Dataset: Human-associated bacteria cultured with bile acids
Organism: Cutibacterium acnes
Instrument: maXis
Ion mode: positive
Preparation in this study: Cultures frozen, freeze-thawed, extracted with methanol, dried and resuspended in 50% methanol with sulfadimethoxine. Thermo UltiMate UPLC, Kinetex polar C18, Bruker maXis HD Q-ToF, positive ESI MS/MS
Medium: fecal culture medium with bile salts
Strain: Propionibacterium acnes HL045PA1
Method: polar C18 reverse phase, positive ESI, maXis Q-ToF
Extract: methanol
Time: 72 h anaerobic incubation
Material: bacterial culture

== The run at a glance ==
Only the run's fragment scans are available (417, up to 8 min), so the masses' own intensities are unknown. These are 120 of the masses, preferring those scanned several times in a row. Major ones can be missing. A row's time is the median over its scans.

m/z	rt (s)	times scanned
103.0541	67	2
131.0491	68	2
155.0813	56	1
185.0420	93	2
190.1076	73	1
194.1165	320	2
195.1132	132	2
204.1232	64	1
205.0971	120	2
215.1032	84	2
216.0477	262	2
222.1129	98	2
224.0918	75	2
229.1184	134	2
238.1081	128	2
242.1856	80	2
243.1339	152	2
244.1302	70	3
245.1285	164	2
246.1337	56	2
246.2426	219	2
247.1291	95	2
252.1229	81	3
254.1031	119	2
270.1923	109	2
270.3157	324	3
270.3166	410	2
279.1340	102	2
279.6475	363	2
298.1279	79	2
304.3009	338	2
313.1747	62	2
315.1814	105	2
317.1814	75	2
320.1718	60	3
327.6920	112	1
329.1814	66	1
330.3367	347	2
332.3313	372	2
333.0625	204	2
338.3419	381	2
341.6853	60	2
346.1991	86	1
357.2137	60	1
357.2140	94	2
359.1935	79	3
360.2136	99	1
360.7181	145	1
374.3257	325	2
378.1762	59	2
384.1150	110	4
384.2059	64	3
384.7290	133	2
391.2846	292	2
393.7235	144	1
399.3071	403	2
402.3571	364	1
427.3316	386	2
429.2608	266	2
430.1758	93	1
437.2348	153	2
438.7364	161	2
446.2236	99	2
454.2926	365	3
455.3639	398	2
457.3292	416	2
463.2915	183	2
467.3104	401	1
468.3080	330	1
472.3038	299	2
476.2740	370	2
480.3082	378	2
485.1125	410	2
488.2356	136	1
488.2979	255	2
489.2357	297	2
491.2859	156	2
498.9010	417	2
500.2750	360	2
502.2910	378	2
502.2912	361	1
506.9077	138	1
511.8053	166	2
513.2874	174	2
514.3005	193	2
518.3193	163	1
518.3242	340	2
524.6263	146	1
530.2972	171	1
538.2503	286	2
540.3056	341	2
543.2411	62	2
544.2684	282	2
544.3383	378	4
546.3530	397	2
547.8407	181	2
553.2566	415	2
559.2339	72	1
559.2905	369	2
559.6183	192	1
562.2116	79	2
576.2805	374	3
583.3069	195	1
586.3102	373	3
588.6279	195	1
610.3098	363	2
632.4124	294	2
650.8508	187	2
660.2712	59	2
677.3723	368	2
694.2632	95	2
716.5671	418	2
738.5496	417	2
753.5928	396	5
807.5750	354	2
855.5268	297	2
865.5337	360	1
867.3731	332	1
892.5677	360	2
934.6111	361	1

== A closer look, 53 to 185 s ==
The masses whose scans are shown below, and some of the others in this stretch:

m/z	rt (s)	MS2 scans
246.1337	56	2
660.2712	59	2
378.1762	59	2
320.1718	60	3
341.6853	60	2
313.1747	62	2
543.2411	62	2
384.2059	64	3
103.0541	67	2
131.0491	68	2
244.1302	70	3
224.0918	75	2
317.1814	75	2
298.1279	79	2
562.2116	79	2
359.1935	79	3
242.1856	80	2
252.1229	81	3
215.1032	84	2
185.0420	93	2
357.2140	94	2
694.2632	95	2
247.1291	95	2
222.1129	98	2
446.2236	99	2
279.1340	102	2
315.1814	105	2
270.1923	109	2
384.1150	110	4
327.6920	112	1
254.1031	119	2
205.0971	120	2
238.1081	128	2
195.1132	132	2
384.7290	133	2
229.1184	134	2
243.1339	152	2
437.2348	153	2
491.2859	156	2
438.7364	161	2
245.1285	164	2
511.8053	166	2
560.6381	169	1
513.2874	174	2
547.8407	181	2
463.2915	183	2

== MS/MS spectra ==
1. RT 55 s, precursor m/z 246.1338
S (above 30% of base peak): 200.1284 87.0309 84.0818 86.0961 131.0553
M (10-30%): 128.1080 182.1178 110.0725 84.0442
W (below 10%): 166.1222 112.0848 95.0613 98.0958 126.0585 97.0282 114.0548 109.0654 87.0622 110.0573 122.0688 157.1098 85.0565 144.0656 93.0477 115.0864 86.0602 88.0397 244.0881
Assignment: The ion is C11H20NO5+. (p = 0.95).
Peaks:
200.1284 = C10H18NO3+ loss of CH2O2
182.1178 = C10H16NO2+ loss of CH2O2 + H2O
166.1222 = C10H16NO+ loss of CH4O4
144.0656 = C6H10NO3+ loss of C5H10O2
128.1080 = C7H14NO+ loss of C4H6O4
114.0548 = C5H8NO2+ loss of C6H12O3
109.0654 = C7H9O+ loss of C4H11NO4
98.0958 = C6H12N+ loss of C5H8O5
97.0282 = C5H5O2+ loss of C6H15NO3
88.0397 = C3H6NO2+ loss of C8H14O3
86.0961 = C5H12N+ loss of C6H8O5
86.0602 = C4H8NO+ loss of C7H12O4
84.0442 = C4H6NO+ loss of C7H14O4

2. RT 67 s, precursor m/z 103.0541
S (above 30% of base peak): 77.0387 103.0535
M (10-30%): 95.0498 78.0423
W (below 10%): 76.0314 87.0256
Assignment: The ion is C8H7+. (p = 0.99).
Peaks:
103.0535 = precursor
77.0387 = C6H5+ loss of C2H2

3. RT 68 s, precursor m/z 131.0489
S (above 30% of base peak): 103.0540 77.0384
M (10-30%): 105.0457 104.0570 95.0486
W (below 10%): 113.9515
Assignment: The ion is C9H7O+. (p = 1.00).
Peaks:
103.0540 = C8H7+ loss of CO
77.0384 = C6H5+ loss of C3H2O

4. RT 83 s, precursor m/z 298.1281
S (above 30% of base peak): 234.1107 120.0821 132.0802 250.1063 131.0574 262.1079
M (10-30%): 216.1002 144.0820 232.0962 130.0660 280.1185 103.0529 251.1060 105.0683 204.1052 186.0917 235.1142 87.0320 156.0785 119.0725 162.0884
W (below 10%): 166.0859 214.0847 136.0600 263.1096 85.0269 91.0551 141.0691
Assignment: C14H20NO6+; most likely C14H19NO6 as [M+H]+. No structure assigned. (p = 0.93). Class: Carboxylic acids and derivatives.
Peaks:
280.1185 = C14H18NO5+ loss of H2O
262.1079 = C14H16NO4+ loss of 2 H2O
250.1063 = C13H16NO4+ loss of CH4O2
232.0962 = C13H14NO3+
186.0917 = C12H12NO+
166.0859 = C9H12NO2+ loss of C5H8O4
141.0691 = C11H9+
136.0600 = C4H10NO4+ loss of C10H10O2
132.0802 = C9H10N+ loss of C5H10O6
130.0660 = C9H8N+ loss of C5H12O6
119.0725 = C8H9N+•
91.0551 = C7H7+
Structure candidates for C14H19NO6 [M+H]+, most likely first:
O=C(O)C(Cc1ccccc1)NCC(=O)C(O)C(O)CO (0.22)
O=C(O)C(Cc1ccccc1)NCC1(O)OCC(O)C1O (0.10)
O=CC(NC(Cc1ccccc1)C(=O)O)C(O)C(O)CO (in silico) (0.03)
other (0.65)

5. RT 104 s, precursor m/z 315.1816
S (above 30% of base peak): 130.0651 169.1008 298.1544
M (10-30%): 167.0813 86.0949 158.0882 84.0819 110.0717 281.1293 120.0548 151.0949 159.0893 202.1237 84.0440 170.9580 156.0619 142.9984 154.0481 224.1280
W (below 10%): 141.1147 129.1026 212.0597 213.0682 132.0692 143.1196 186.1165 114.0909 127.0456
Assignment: C17H23N4O2+; most likely C17H22N4O2 as [M+H]+. No structure assigned. (p = 0.76).
Peaks:
298.1544 = C17H20N3O2+ loss of NH3
224.1280 = C10H16N4O2+•
202.1237 = C13H16NO+ loss of C4H7N3O
169.1008 = C13H13+ loss of C4H10N4O2
167.0813 = C8H11N2O2+ loss of C9H12N2
154.0481 = C5H6N4O2+•
130.0651 = C9H8N+ loss of C8H15N3O2
129.1026 = C6H13N2O+ loss of C11H10N2O
120.0548 = C6H6N3+ loss of C11H17NO2
114.0909 = C6H12NO+
110.0717 = C5H8N3+
84.0440 = C4H6NO+

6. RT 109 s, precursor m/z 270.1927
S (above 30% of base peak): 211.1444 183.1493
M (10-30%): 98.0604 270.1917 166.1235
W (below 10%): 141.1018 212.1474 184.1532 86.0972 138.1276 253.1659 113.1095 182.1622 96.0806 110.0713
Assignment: C12H24N5O2+; most likely C12H23N5O2 as [M+H]+. No structure assigned. (p = 0.96). Class: Carboxylic acids and derivatives.
Peaks:
270.1917 = precursor
253.1659 = C12H21N4O2+ loss of NH3
211.1444 = C11H19N2O2+ loss of CH5N3
183.1493 = C10H19N2O+ loss of C2H5N3O
166.1235 = C10H16NO+ loss of C2H8N4O
141.1018 = C7H13N2O+ loss of C5H11N3O
138.1276 = C9H16N+ loss of C3H8N4O2
98.0604 = C5H8NO+ loss of C7H16N4O
86.0972 = C5H12N+ loss of C7H12N4O2
Structure candidates for C12H23N5O2 [M+H]+, most likely first:
cyclo(L-Leu-Arg), CC(C)CC1NC(=O)C(CCCNC(=N)N)NC1=O (0.44)
CCC(C)C1NC(=O)C(CCCNC(=N)N)NC1=O (in silico) (0.07)
other (0.49)

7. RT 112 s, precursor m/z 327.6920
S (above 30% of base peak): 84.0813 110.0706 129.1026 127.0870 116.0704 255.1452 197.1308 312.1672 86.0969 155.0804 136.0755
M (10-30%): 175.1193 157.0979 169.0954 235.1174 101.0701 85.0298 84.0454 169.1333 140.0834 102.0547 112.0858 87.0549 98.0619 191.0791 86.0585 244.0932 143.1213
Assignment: By mass alone: 127.0870 C6H11N2O+, 116.0704 C5H10NO2+, 110.0706 C5H8N3+, 102.0547 C4H8NO2+, 101.0701 C4H9N2O+, 87.0549 C3H7N2O+, 86.0969 C5H12N+, 84.0813 C5H10N+. Possible markers: 110.0706 (histidine immonium), 86.0969 (leucine or isoleucine immonium), 84.0813 (lysine or pipecolate immonium). No formula scored well. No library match.

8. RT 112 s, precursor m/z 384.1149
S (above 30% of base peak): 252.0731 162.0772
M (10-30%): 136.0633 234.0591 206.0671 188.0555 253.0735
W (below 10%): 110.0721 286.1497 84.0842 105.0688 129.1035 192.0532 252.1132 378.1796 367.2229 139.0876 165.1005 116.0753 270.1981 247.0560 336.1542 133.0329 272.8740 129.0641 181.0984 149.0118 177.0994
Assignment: C14H17N5O8, [M+H]+: S-N6-succinyladenosine or an isomer (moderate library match). O=C(O)CC(Nc1ncnc2c1ncn2C1OC(CO)C(O)C1O)C(=O)O. Compound class: Purine nucleosides.
Peaks:
252.0731 = C9H10N5O4+ loss of C5H8O4
234.0591 = C6H10N4O6+•
188.0555 = C7H10NO5+ loss of C7H8N4O3
162.0772 = C7H8N5+
136.0633 = C7H8N2O+•

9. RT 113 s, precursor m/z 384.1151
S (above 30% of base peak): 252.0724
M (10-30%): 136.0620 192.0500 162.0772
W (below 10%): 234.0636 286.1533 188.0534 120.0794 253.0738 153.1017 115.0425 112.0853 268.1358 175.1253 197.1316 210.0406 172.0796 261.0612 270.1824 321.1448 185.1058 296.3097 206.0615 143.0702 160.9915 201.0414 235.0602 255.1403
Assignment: Level 3: C14H17N5O8 | [M+H]+ | S-N6-succinyladenosine or isomer | O=C(O)CC(Nc1ncnc2c1ncn2C1OC(CO)C(O)C1O)C(=O)O. Compound class: Purine nucleosides.
Peaks:
252.0724 = C9H10N5O4+ loss of C5H8O4
192.0500 = C6H10NO6+ loss of C8H8N4O2
162.0772 = C7H8N5+
136.0620 = C5H6N5+

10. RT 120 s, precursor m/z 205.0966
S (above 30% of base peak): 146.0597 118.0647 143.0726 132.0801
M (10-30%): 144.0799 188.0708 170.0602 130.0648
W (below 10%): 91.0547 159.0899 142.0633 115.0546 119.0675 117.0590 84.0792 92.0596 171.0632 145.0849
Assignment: Level 2: Tryptophan | C11H12N2O2 | [M+H]+ | NC(Cc1c[nH]c2ccccc12)C(=O)O Isomers are not excluded. Compound class: Organoheterocyclic compounds / Indoles and derivatives.
Peaks:
188.0708 = C11H10NO2+ loss of NH3
170.0602 = C11H8NO+ loss of H2O + NH3
146.0597 = C9H8NO+ loss of C2H5NO
144.0799 = C10H10N+ loss of CH3NO2
143.0726 = C10H9N+•
132.0801 = C9H10N+ (piece *Cc1c[nH]c2ccccc12)
130.0648 = C9H8N+ indolylmethyl (quinolinium)
118.0647 = C8H8N+ (piece *c1c[nH]c2ccccc12)
115.0546 = C9H7+ loss of C2H6N2O2
91.0547 = C7H7+ loss of C4H6N2O2

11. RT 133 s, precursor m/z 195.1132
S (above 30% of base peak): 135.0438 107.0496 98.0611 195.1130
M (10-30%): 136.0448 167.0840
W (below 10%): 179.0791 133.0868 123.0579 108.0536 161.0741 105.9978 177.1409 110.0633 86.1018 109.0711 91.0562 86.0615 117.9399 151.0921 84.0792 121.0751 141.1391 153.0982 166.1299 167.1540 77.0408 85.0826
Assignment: The ion is C10H15N2O2+. This scan alone may not settle the call. (p = 0.92).
Peaks:
195.1130 = precursor
135.0438 = C8H7O2+ loss of C2H8N2
121.0751 = C7H9N2+ loss of C3H6O2
107.0496 = C7H7O+ loss of C3H8N2O

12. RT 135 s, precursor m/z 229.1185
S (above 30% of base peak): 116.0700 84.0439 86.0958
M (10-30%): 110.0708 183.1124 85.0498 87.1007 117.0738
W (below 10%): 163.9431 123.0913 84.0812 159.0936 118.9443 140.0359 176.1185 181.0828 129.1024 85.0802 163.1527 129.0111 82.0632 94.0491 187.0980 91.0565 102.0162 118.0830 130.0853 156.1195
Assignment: The ion is C10H17N2O4+. This scan alone may not settle the call. (p = 0.92).
Peaks:
183.1124 = C9H15N2O2+ loss of CH2O2
130.0853 = C6H12NO2+ loss of C4H5NO2
129.1024 = C6H13N2O+ loss of C4H4O3
123.0913 = C7H11N2+ loss of C3H6O4
116.0700 = C5H10NO2+ loss of C5H7NO2
94.0491 = C2H8NO3+ loss of C8H9NO
86.0958 = C5H12N+ loss of C5H5NO4
84.0812 = C5H10N+ loss of C5H7NO4
84.0439 = C4H6NO+ loss of C6H11NO3
Structure candidates for C10H16N2O4 [M+H]+, most likely first:
Pyroglutamylvaline, CC(C)C(NC(=O)C1CCC(=O)N1)C(=O)O (0.12)
other (0.88)

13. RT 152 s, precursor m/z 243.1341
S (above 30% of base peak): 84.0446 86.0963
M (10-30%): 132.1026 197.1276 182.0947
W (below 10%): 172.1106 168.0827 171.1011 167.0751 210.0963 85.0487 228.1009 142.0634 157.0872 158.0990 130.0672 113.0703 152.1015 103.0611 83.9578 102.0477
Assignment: The ion is C11H19N2O4+. (p = 1.00). Class: Carboxylic acids and derivatives.
Peaks:
197.1276 = C10H17N2O2+ loss of CH2O2
182.0947 = C10H14O3+•
171.1011 = C9H15O3+ loss of C2H4N2O
132.1026 = C6H14NO2+ loss of C5H5NO2
86.0963 = C5H12N+ loss of C6H7NO4
84.0446 = C4H6NO+ loss of C7H13NO3

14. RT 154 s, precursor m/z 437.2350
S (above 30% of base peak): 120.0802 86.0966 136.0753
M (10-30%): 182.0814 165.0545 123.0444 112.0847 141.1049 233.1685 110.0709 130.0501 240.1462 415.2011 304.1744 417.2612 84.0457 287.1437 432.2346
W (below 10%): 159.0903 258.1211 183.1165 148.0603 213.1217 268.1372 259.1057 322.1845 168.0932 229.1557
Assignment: By mass alone: 130.0501 C5H8NO3+, 123.0444 C7H7O2+, 120.0802 C8H10N+, 110.0709 C5H8N3+, 86.0966 C5H12N+. Possible markers: 120.0802 (phenylalanine immonium), 86.0966 (leucine or isoleucine immonium). No formula scored well. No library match.

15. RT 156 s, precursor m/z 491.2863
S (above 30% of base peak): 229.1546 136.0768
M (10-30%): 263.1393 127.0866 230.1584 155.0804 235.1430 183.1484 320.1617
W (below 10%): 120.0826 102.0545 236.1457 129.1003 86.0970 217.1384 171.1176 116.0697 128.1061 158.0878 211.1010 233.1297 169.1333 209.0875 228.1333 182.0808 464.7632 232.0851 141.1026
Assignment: Best ion formula, uncertain: C25H39N4O6+. (p = 0.85).
Peaks:
263.1393 = C14H19N2O3+
235.1430 = C13H19N2O2+
233.1297 = C13H17N2O2+
229.1546 = C11H21N2O3+
228.1333 = C10H18N3O3+
209.0875 = C5H13N4O5+
183.1484 = C10H19N2O+
182.0808 = C9H12NO3+
171.1176 = C13H15+
169.1333 = C9H17N2O+
141.1026 = C7H13N2O+
128.1061 = C7H14NO+
127.0866 = C6H11N2O+
116.0697 = C5H10NO2+
102.0545 = C4H8NO2+
86.0970 = C5H12N+
Structure candidates for C25H38N4O6 [M+H]+, most likely first:
tyrosyl-l-valyl-l-prolyl-l-leucine, CC(C)CC(NC(=O)C1CCCN1C(=O)C(NC(=O)C(N)Cc1ccc(O)cc1)C(C)C)C(=O)O (0.22)
CCC(C)C(NC(=O)C1CCCN1C(=O)C(NC(=O)C(N)Cc1ccc(O)cc1)C(C)C)C(=O)O (in silico) (0.03)
other (0.75)

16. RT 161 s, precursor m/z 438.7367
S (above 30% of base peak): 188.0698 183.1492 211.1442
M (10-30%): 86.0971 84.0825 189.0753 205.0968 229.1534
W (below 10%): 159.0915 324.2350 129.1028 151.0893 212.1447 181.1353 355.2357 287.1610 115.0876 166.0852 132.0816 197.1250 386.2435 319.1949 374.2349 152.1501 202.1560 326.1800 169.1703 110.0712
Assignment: By mass alone: 159.0915 C10H11N2+, 132.0816 C9H10N+, 129.1028 C6H13N2O+, 86.0971 C5H12N+. Possible markers: 86.0971 (leucine or isoleucine immonium). No formula scored well. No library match.

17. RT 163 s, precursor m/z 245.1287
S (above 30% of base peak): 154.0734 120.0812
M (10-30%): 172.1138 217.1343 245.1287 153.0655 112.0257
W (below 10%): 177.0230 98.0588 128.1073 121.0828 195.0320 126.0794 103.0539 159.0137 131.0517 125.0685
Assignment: The ion is C14H17N2O2+. (p = 1.00). Class: Carboxylic acids and derivatives.
Peaks:
245.1287 = precursor
217.1343 = C13H17N2O+ loss of CO
154.0734 = C7H10N2O2+•
153.0655 = C7H9N2O2+ loss of C7H8
120.0812 = C8H10N+ loss of C6H7NO2
103.0539 = C8H7+ loss of C6H10N2O2

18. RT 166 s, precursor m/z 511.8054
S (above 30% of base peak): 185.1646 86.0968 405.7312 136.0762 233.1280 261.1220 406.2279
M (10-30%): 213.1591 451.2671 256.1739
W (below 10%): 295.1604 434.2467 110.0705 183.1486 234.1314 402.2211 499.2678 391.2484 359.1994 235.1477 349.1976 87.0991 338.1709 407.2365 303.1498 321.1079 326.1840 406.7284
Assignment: By mass alone: 136.0762 C8H10NO+, 110.0705 C5H8N3+, 86.0968 C5H12N+. Possible markers: 136.0762 (tyrosine immonium), 86.0968 (leucine or isoleucine immonium). No formula scored well. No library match.

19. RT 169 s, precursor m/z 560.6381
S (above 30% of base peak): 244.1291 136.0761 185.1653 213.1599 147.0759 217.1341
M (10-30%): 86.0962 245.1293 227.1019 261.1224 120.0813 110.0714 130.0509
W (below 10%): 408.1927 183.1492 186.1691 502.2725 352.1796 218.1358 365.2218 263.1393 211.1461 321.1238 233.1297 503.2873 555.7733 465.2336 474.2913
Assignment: By mass alone: 147.0759 C5H11N2O3+, 136.0761 C8H10NO+, 120.0813 C8H10N+, 86.0962 C5H12N+. Possible markers: 136.0761 (tyrosine immonium), 86.0962 (leucine or isoleucine immonium). No formula scored well. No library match.

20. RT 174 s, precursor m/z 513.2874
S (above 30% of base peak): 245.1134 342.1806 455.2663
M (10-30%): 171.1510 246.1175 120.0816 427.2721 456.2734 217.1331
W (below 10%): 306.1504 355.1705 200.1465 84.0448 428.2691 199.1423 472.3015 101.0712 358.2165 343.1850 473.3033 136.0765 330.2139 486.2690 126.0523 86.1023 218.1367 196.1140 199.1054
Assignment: By mass alone: 136.0765 C8H10NO+, 120.0816 C8H10N+, 101.0712 C4H9N2O+, 84.0448 C4H6NO+. No formula scored well. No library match.

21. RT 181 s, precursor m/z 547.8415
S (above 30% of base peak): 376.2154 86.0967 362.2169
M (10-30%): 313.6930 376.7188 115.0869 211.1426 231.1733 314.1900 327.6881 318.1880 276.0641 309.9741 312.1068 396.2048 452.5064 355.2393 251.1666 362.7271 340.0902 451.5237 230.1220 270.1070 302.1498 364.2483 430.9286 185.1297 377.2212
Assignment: By mass alone: 115.0869 C5H11N2O+, 86.0967 C5H12N+. Possible markers: 86.0967 (leucine or isoleucine immonium). No formula scored well. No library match.

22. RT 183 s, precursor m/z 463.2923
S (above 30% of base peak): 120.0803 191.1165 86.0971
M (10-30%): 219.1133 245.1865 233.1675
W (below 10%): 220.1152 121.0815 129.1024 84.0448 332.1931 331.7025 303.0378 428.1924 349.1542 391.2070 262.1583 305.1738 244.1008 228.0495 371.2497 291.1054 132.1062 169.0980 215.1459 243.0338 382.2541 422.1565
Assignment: C24H39N4O5+; most likely C24H38N4O5 as [M+H]+. No structure assigned. (p = 0.94).
Peaks:
305.1738 = C18H25O4+ loss of C6H14N4O
245.1865 = C12H25N2O3+
219.1133 = C12H15N2O2+
129.1024 = C6H13N2O+
120.0803 = C8H10N+
86.0971 = C5H12N+
84.0448 = C4H6NO+
Structure candidates for C24H38N4O5 [M+H]+, most likely first:
CC(C)CC(NC(=O)C(CC(C)C)NC(=O)C(Cc1ccccc1)NC(=O)C(C)N)C(=O)O (in silico) (0.14)
CCC(C)C(NC(=O)C(CC(C)C)NC(=O)C(Cc1ccccc1)NC(=O)C(C)N)C(=O)O (in silico) (0.04)
other (0.82)

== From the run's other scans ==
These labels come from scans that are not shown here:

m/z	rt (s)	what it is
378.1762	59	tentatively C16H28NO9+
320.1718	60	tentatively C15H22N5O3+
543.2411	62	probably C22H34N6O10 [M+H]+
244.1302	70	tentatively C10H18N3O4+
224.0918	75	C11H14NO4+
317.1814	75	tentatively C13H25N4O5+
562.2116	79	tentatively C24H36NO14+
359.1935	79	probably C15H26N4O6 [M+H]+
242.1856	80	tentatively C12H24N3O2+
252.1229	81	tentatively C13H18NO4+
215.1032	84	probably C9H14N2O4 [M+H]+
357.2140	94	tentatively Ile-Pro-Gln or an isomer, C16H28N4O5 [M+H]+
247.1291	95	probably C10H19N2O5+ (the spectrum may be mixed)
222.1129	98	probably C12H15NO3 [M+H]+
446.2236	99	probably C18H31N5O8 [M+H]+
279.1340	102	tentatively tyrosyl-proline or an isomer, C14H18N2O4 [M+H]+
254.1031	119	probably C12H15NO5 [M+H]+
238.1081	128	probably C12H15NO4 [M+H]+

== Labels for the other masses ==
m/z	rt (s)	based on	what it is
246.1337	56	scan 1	C11H20NO5+
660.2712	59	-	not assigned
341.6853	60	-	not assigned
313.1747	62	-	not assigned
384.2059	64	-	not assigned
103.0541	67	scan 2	C8H7+
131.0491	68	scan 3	C9H7O+
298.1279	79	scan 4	probably C14H19NO6 [M+H]+
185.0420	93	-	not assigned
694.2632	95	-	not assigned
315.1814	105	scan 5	probably C17H22N4O2 [M+H]+
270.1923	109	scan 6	probably C12H23N5O2 [M+H]+
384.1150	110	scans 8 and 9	tentatively S-N6-succinyladenosine or an isomer, C14H17N5O8 [M+H]+
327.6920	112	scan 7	not assigned
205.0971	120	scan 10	putatively Tryptophan, C11H12N2O2 [M+H]+
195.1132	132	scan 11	probably C10H15N2O2+
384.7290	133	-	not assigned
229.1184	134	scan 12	probably C10H17N2O4+
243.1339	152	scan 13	C11H19N2O4+
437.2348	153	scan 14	not assigned
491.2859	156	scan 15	tentatively C25H39N4O6+
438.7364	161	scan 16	not assigned
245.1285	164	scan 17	C14H17N2O2+
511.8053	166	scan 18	not assigned
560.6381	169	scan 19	not assigned
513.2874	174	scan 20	not assigned
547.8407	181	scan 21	not assigned
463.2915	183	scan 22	probably C24H38N4O5 [M+H]+